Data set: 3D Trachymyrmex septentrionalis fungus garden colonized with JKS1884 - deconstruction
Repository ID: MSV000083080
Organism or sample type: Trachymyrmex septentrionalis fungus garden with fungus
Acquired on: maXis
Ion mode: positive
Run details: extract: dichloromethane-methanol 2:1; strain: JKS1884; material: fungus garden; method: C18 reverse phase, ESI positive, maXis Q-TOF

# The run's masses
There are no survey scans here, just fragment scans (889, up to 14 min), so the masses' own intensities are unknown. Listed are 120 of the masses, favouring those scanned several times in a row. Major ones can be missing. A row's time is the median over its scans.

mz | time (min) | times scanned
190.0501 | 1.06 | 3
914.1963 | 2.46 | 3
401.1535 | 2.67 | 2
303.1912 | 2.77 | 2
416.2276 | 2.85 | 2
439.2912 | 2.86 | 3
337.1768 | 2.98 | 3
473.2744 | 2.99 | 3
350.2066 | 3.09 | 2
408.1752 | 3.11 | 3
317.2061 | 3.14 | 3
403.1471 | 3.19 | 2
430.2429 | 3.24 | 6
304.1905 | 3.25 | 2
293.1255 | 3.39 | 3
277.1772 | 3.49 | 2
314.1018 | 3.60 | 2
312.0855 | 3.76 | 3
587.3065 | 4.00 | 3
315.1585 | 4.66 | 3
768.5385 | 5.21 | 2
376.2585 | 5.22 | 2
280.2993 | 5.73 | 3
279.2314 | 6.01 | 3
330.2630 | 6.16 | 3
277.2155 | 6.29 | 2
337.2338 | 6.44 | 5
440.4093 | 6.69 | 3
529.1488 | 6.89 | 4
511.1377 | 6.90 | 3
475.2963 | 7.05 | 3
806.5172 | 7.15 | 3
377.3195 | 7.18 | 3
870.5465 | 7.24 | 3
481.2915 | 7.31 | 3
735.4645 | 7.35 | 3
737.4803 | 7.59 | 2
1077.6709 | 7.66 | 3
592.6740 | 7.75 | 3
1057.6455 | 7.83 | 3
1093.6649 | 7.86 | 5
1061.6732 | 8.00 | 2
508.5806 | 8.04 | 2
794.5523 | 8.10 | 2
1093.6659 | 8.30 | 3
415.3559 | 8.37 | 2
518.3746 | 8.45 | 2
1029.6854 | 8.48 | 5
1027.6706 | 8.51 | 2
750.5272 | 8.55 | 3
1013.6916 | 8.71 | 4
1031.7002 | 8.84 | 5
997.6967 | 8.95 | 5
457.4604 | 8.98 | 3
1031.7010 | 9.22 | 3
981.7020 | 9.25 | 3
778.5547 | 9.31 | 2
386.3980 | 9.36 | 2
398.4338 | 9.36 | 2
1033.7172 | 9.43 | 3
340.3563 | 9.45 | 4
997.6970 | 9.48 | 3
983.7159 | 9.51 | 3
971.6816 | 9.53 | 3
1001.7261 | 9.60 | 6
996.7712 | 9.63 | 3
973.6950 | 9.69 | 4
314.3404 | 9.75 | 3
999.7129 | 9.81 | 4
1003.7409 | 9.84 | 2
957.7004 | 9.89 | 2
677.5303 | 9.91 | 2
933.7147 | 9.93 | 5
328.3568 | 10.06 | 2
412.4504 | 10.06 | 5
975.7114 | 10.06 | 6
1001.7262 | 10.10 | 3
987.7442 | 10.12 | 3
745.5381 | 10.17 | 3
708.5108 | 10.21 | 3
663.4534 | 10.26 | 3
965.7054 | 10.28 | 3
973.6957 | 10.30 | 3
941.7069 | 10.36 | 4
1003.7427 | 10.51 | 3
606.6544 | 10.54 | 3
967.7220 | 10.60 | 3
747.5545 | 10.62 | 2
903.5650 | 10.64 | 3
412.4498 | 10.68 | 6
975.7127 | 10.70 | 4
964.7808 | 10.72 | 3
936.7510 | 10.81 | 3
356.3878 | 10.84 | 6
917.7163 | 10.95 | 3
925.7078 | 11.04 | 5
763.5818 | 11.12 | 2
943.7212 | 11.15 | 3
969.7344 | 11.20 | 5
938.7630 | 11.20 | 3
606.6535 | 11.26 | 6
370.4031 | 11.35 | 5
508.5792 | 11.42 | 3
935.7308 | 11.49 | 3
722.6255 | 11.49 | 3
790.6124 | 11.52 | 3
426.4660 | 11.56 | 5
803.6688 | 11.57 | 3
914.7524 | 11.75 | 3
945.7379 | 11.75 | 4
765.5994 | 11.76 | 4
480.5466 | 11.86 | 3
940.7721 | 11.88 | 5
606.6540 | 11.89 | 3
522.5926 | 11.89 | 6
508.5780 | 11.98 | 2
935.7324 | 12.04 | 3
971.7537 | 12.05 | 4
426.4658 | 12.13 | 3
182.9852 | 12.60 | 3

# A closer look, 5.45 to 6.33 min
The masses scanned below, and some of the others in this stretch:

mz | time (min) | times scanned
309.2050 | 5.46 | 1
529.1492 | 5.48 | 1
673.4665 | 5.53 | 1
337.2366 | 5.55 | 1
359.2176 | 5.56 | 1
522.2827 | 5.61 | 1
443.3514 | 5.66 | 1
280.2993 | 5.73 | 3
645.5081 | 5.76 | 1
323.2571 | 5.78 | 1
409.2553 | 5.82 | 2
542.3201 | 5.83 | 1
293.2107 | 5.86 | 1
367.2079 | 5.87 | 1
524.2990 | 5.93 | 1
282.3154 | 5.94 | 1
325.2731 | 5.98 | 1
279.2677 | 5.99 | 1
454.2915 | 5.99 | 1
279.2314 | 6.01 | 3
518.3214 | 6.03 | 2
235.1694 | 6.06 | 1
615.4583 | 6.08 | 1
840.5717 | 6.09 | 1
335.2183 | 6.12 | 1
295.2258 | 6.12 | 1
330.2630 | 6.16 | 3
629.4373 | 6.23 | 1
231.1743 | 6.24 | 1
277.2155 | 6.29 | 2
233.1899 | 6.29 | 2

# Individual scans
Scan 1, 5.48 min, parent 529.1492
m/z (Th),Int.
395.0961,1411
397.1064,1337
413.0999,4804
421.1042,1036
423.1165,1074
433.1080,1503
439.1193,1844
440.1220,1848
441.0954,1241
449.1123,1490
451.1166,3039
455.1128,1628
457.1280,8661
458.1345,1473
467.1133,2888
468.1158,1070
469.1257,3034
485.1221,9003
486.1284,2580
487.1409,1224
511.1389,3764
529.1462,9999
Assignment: Mass differences fit H2O to 511.1389, C2H2O to 487.1409. Candidate ion formulas, none certain: C22H29N2O11S+ 0.11. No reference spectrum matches.

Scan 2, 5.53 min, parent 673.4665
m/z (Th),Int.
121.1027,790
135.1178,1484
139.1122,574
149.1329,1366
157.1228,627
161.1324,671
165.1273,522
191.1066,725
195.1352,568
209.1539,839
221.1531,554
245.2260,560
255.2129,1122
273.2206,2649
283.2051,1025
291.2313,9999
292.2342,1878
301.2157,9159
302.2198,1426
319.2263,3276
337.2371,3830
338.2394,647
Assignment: Composition C40H65O8+; not identified further. Estimated probability 0.99.
Peaks:
- 337.2371 = C20H33O4+
- 319.2263 = C20H31O3+
- 301.2157 = C20H29O2+
- 291.2313 = C19H31O2+
- 283.2051 = C20H27O+
- 273.2206 = C19H29O+
- 245.2260 = C18H29+
- 221.1531 = C14H21O2+
- 209.1539 = C13H21O2+
- 191.1066 = C12H15O2+
- 165.1273 = C11H17O+
- 161.1324 = C12H17+
- 157.1228 = C9H17O2+
- 149.1329 = C11H17+
- 139.1122 = C9H15O+
- 135.1178 = C10H15+

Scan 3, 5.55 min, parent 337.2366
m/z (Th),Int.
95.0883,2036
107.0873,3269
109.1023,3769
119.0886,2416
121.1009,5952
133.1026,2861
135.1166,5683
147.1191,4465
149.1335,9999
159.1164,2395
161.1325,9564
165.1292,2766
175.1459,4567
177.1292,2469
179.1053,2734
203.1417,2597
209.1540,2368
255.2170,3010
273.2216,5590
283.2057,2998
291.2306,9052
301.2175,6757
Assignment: Tentative composition C18H34NaO4+. The call may need more than this one scan. Estimated probability 0.56.
Peaks:
- 291.2306 = C17H32NaO2+ (loss of CH2O2)
- 209.1540 = C13H21O2+
- 203.1417 = C12H20NaO+
- 179.1053 = C9H16NaO2+
- 161.1325 = C12H17+
- 159.1164 = C12H15+
- 149.1335 = C11H17+
- 135.1166 = C10H15+
- 121.1009 = C9H13+
- 109.1023 = C8H13+

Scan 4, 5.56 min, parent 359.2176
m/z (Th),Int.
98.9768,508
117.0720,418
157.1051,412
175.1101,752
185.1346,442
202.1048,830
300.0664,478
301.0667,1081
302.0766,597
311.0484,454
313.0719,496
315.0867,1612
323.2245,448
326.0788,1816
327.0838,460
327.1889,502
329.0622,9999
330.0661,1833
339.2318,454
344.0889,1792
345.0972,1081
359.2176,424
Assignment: Composition C20H32NaO4+; not identified further. Another ion of the same compound would help confirm this. Some main peaks are unassigned, so the spectrum may be mixed.

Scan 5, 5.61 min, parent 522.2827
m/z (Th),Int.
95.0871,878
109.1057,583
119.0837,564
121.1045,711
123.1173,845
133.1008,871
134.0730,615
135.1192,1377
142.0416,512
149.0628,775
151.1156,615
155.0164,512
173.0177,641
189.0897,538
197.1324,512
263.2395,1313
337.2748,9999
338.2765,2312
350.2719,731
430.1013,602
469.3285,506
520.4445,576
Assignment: Tentative composition C24H45NO9P+. Estimated probability 0.80. Class: Glycerophospholipids.
Peaks:
- 337.2748 = C21H37O3+
- 197.1324 = C15H17+
- 133.1008 = C10H13+
- 123.1173 = C9H15+

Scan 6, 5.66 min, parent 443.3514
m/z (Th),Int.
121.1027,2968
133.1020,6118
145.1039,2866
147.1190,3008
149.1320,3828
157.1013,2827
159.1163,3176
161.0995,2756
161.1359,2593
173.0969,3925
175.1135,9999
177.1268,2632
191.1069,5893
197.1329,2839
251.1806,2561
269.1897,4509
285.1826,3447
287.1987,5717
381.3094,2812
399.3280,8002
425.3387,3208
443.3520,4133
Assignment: Composition C29H47O3+; not identified further.

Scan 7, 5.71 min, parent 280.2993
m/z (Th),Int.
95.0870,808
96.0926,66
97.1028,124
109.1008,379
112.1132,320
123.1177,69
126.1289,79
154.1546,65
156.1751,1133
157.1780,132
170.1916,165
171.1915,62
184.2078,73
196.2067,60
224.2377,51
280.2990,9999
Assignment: Composition C19H38N+; not identified further. Estimated probability 0.98.
Peaks:
- 280.2990 = C19H38N+ precursor
- 224.2377 = C15H30N+ (loss of C4H8)
- 196.2067 = C13H26N+ (loss of C6H12)
- 170.1916 = C11H24N+
- 156.1751 = C10H22N+
- 126.1289 = C8H16N+
- 123.1177 = C9H15+
- 112.1132 = C7H14N+
- 109.1008 = C8H13+

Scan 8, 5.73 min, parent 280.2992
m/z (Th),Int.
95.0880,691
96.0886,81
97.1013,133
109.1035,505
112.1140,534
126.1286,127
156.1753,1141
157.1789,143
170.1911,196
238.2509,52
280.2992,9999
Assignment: Composition C19H38N+; not identified further.

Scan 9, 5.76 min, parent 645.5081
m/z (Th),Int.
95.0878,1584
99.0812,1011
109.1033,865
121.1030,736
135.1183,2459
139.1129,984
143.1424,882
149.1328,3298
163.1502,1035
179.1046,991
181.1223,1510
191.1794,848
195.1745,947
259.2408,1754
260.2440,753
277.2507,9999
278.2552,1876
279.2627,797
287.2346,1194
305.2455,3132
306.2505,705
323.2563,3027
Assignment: Tentative composition C40H69O6+. Another ion of the same compound would help confirm this.

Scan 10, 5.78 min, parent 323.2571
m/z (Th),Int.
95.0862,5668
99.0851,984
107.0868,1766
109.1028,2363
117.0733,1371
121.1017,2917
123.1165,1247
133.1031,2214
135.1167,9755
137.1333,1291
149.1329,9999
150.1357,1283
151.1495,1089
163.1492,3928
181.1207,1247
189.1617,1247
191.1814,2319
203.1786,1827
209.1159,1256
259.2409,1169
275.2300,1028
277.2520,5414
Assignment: [M+H]+ of C20H34O3, probably Imbricatolic Acid, C=C1CCC2C(C)(C(=O)O)CCCC2(C)C1CCC(C)CCO. Estimated probability 0.78. Class: Prenol lipids.
Ranked candidates for C20H34O3 [M+H]+:
- Imbricatolic Acid, C=C1CCC2C(C)(C(=O)O)CCCC2(C)C1CCC(C)CCO (78%)
- CC1=CCC2C(C)(C)CCCC2(C(=O)O)C1CCC(C)CCO (4%)
- something else (18%)
Peaks:
- 277.2520 = C19H33O+ (loss of CH2O2)
- 163.1492 = C12H19+
- 149.1329 = C11H17+
- 137.1333 = C10H17+
- 135.1167 = C10H15+
- 123.1165 = C9H15+
- 121.1017 = C9H13+
- 95.0862 = C7H11+

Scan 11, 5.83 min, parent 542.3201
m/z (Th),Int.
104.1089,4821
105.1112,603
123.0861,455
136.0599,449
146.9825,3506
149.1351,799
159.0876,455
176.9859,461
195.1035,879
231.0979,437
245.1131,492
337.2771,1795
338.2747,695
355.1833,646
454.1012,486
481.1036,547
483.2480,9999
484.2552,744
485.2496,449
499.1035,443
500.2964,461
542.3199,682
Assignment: Tentative composition C26H50NNaO7P+. Estimated probability 0.70. Class: Glycerophospholipids.
Peaks:
- 542.3199 = C26H50NNaO7P+ precursor
- 483.2480 = C23H41NaO7P+ (loss of C3H9N)
- 337.2771 = C24H35N+•
- 146.9825 = C2H5NaO4P+
- 136.0599 = C4H10NO4+

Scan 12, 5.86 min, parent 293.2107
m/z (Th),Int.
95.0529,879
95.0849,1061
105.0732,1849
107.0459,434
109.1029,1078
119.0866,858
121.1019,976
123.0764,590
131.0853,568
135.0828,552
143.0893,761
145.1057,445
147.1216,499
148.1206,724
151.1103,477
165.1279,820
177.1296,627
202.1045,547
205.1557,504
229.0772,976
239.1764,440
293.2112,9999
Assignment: Composition C18H29O3+; not identified further.

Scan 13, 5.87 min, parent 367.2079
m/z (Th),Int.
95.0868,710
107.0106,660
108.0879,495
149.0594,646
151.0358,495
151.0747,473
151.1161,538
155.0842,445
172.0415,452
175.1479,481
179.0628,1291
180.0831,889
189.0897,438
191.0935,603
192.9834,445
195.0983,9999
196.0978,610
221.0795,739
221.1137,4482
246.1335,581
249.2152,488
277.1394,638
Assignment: Composition C18H32NaO6+; not identified further. This scan alone may not settle the call.

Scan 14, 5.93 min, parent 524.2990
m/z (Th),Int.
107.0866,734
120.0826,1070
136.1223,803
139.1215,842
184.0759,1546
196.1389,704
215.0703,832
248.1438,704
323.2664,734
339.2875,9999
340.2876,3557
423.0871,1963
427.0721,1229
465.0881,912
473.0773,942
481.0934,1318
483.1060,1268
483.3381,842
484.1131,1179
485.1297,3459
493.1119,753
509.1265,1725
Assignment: Tentative composition C24H47NO9P+.

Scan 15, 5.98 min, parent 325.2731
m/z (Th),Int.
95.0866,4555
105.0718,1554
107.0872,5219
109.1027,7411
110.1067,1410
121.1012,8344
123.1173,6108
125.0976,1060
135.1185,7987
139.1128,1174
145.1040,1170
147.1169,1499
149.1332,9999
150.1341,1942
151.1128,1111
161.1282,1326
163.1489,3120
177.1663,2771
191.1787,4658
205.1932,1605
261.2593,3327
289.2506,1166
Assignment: Ion C20H37O3+, likely [M+H]+ of C20H36O3; structure open. Estimated probability 0.91.
Peaks:
- 261.2593 = C19H33+ (loss of CH2O2 + H2O)
- 191.1787 = C14H23+
- 163.1489 = C12H19+
- 151.1128 = C10H15O+
- 149.1332 = C11H17+
- 147.1169 = C11H15+
- 139.1128 = C9H15O+
- 123.1173 = C9H15+
- 121.1012 = C9H13+
- 95.0866 = C7H11+

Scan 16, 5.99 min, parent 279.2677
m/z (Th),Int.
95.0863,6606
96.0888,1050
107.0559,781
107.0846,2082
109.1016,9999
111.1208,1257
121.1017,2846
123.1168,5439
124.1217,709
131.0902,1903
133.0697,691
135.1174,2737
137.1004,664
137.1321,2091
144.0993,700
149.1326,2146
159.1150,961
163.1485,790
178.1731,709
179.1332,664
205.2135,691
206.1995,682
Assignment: Ion C19H35O+, likely [M+H]+ of C19H34O; structure open. Estimated probability 0.87.
Ranked candidates for C19H34O [M+H]+:
- C=C1CCC2C(C)(C)CCCC2(C)C1CCC(C)CO (7%)
- 2,6,10,14-tetramethylpentadeca-5,9,13-trien-1-ol, CC(C)=CCCC(C)=CCCC(C)=CCCC(C)CO (3%)
- something else (90%)
Peaks:
- 163.1485 = C12H19+
- 149.1326 = C11H17+
- 137.1321 = C10H17+
- 135.1174 = C10H15+
- 123.1168 = C9H15+
- 121.1017 = C9H13+
- 109.1016 = C8H13+
- 95.0863 = C7H11+

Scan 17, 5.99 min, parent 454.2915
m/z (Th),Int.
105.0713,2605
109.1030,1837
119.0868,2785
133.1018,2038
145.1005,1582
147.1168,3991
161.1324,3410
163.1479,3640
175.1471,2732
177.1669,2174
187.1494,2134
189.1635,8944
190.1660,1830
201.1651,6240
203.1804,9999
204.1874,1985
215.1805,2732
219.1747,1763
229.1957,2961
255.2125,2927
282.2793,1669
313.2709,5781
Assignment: Ion C21H45NO7P+, likely [M+H]+ of C21H44NO7P; structure open. Estimated probability 0.82. Class: Glycerophospholipids.
Peaks:
- 282.2793 = C18H36NO+
- 255.2125 = C19H27+
- 229.1957 = C17H25+
- 219.1747 = C15H23O+
- 215.1805 = C16H23+
- 203.1804 = C15H23+
- 201.1651 = C15H21+
- 189.1635 = C14H21+
- 187.1494 = C14H19+
- 163.1479 = C12H19+
- 161.1324 = C12H17+
- 147.1168 = C11H15+
- 145.1005 = C11H13+
- 133.1018 = C10H13+

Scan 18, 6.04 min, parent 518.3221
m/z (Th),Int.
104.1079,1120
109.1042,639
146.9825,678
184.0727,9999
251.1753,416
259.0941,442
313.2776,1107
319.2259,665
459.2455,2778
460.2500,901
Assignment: Composition C24H50NNaO7P+; not identified further. Estimated probability 1.00. Class: Glycerophospholipids.
Peaks:
- 313.2776 = C22H35N+•
- 146.9825 = C2H5NaO4P+
- 104.1079 = C5H14NO+

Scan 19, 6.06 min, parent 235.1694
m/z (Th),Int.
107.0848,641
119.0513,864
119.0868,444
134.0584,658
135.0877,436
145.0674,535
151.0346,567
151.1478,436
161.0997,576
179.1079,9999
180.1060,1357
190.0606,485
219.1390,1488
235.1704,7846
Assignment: Tentative composition C15H23O2+. The call may need more than this one scan. Estimated probability 0.66.
Ranked candidates for C15H22O2 [M+H]+:
- 3,5-Ditert-butyl-4-hydroxybenzaldehyde, CC(C)(C)c1cc(C=O)cc(C(C)(C)C)c1O (45%)
- 3,5-Di-tert-butylsalicylaldehyde, CC(C)(C)c1cc(C=O)c(O)c(C(C)(C)C)c1 (10%)
- 3,5-Di-tert-butylbenzoic acid, CC(C)(C)c1cc(C(=O)O)cc(C(C)(C)C)c1 (3%)
- something else (42%)
Peaks:
- 235.1704 = C15H23O2+ precursor
- 219.1390 = C14H19O2+ (loss of CH4)
- 179.1079 = C11H15O2+ (loss of C4H8)
- 151.1478 = C11H19+ (loss of C4H4O2)
- 107.0848 = C8H11+

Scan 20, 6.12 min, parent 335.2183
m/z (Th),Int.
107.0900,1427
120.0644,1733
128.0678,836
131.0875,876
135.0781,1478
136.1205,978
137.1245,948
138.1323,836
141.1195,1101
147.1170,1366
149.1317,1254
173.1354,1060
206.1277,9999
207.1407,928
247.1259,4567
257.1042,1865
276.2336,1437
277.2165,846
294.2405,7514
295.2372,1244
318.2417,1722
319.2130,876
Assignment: Tentative composition C18H32NaO4+. This scan alone may not settle the call. Some main peaks are unassigned, so the spectrum may be mixed.

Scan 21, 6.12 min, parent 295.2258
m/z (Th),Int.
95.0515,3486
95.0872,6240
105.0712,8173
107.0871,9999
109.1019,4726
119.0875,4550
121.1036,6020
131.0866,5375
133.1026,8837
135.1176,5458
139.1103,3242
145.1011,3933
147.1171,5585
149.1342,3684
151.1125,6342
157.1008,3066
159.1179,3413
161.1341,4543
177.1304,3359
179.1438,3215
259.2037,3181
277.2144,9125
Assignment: Tentative composition C18H31O3+. Another ion of the same compound would help confirm this.

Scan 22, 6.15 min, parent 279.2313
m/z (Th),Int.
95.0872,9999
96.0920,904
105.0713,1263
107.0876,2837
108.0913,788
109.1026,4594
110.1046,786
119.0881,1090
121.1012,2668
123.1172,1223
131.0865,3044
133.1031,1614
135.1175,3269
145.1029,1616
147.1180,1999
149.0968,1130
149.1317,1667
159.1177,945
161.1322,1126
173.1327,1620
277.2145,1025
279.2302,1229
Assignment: Composition C18H31O2+; not identified further. This scan alone may not settle the call.

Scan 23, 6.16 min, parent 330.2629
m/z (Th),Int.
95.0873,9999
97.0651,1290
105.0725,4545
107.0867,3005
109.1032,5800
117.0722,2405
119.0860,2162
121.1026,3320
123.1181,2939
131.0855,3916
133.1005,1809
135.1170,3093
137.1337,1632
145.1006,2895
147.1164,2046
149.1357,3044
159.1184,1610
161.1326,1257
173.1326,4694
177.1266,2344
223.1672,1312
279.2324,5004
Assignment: Tentative composition C18H36NO4+.

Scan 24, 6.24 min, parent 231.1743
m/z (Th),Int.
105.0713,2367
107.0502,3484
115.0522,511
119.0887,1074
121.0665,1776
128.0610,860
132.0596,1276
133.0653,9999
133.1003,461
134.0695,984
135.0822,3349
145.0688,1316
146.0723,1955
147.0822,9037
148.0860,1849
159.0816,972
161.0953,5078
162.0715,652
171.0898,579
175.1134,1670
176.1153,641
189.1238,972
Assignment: Tentative composition C16H23O+.

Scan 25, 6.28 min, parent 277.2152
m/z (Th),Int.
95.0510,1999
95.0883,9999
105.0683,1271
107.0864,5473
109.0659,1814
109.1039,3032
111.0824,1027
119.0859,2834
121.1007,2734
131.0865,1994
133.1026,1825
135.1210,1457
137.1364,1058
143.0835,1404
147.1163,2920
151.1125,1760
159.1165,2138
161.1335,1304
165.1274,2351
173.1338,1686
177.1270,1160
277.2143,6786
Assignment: Low-mass fragments fit 159.1165 C12H15+, 151.1125 C10H15O+, 147.1163 C11H15+, 131.0865 C10H11+, 121.1007 C9H13+, 119.0859 C9H11+, 107.0864 C8H11+. Formula: undetermined. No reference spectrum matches.

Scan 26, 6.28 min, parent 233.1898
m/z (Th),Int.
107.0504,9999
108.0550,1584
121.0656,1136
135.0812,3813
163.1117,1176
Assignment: Tentative composition C16H25O+. The call may need more than this one scan.

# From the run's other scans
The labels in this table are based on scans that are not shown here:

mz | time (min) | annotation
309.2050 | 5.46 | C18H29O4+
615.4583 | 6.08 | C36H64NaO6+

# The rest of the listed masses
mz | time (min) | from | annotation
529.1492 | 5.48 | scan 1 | unassigned
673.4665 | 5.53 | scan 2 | C40H65O8+
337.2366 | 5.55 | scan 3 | tentatively C18H34NaO4+
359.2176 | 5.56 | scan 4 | probably C20H32NaO4+ (the spectrum may be mixed)
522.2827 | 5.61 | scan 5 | tentatively C24H45NO9P+
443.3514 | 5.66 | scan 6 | probably C29H47O3+
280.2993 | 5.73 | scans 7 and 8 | C19H38N+
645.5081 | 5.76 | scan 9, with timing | probably [2M+H]+ of the molecule that gives 323.2571 (likely Imbricatolic Acid)
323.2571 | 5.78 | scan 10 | likely Imbricatolic Acid, C20H34O3 [M+H]+
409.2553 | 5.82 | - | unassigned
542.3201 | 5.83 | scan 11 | tentatively C26H50NNaO7P+
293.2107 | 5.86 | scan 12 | probably C18H29O3+
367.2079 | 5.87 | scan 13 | probably C18H32NaO6+
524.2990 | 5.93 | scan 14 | tentatively C24H47NO9P+
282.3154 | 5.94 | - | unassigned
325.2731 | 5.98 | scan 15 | probably C20H36O3 [M+H]+
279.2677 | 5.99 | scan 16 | probably C19H34O [M+H]+
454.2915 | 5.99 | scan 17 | probably C21H44NO7P [M+H]+
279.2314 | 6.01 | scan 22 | probably C18H31O2+
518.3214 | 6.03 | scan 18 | C24H50NNaO7P+
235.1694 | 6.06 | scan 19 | tentatively C15H23O2+
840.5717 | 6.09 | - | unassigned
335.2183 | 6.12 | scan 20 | tentatively C18H32NaO4+ (the spectrum may be mixed)
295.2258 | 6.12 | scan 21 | tentatively C18H31O3+
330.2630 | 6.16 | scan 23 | tentatively C18H36NO4+
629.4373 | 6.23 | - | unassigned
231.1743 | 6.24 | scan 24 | tentatively C16H23O+
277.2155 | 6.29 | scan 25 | unassigned
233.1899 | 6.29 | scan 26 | tentatively C16H25O+

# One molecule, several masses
- At 5.78 min, 2 masses probably come from one molecule, likely Imbricatolic Acid (C20H34O3): 323.2571 [M+H]+ and 645.5081 [2M+H]+.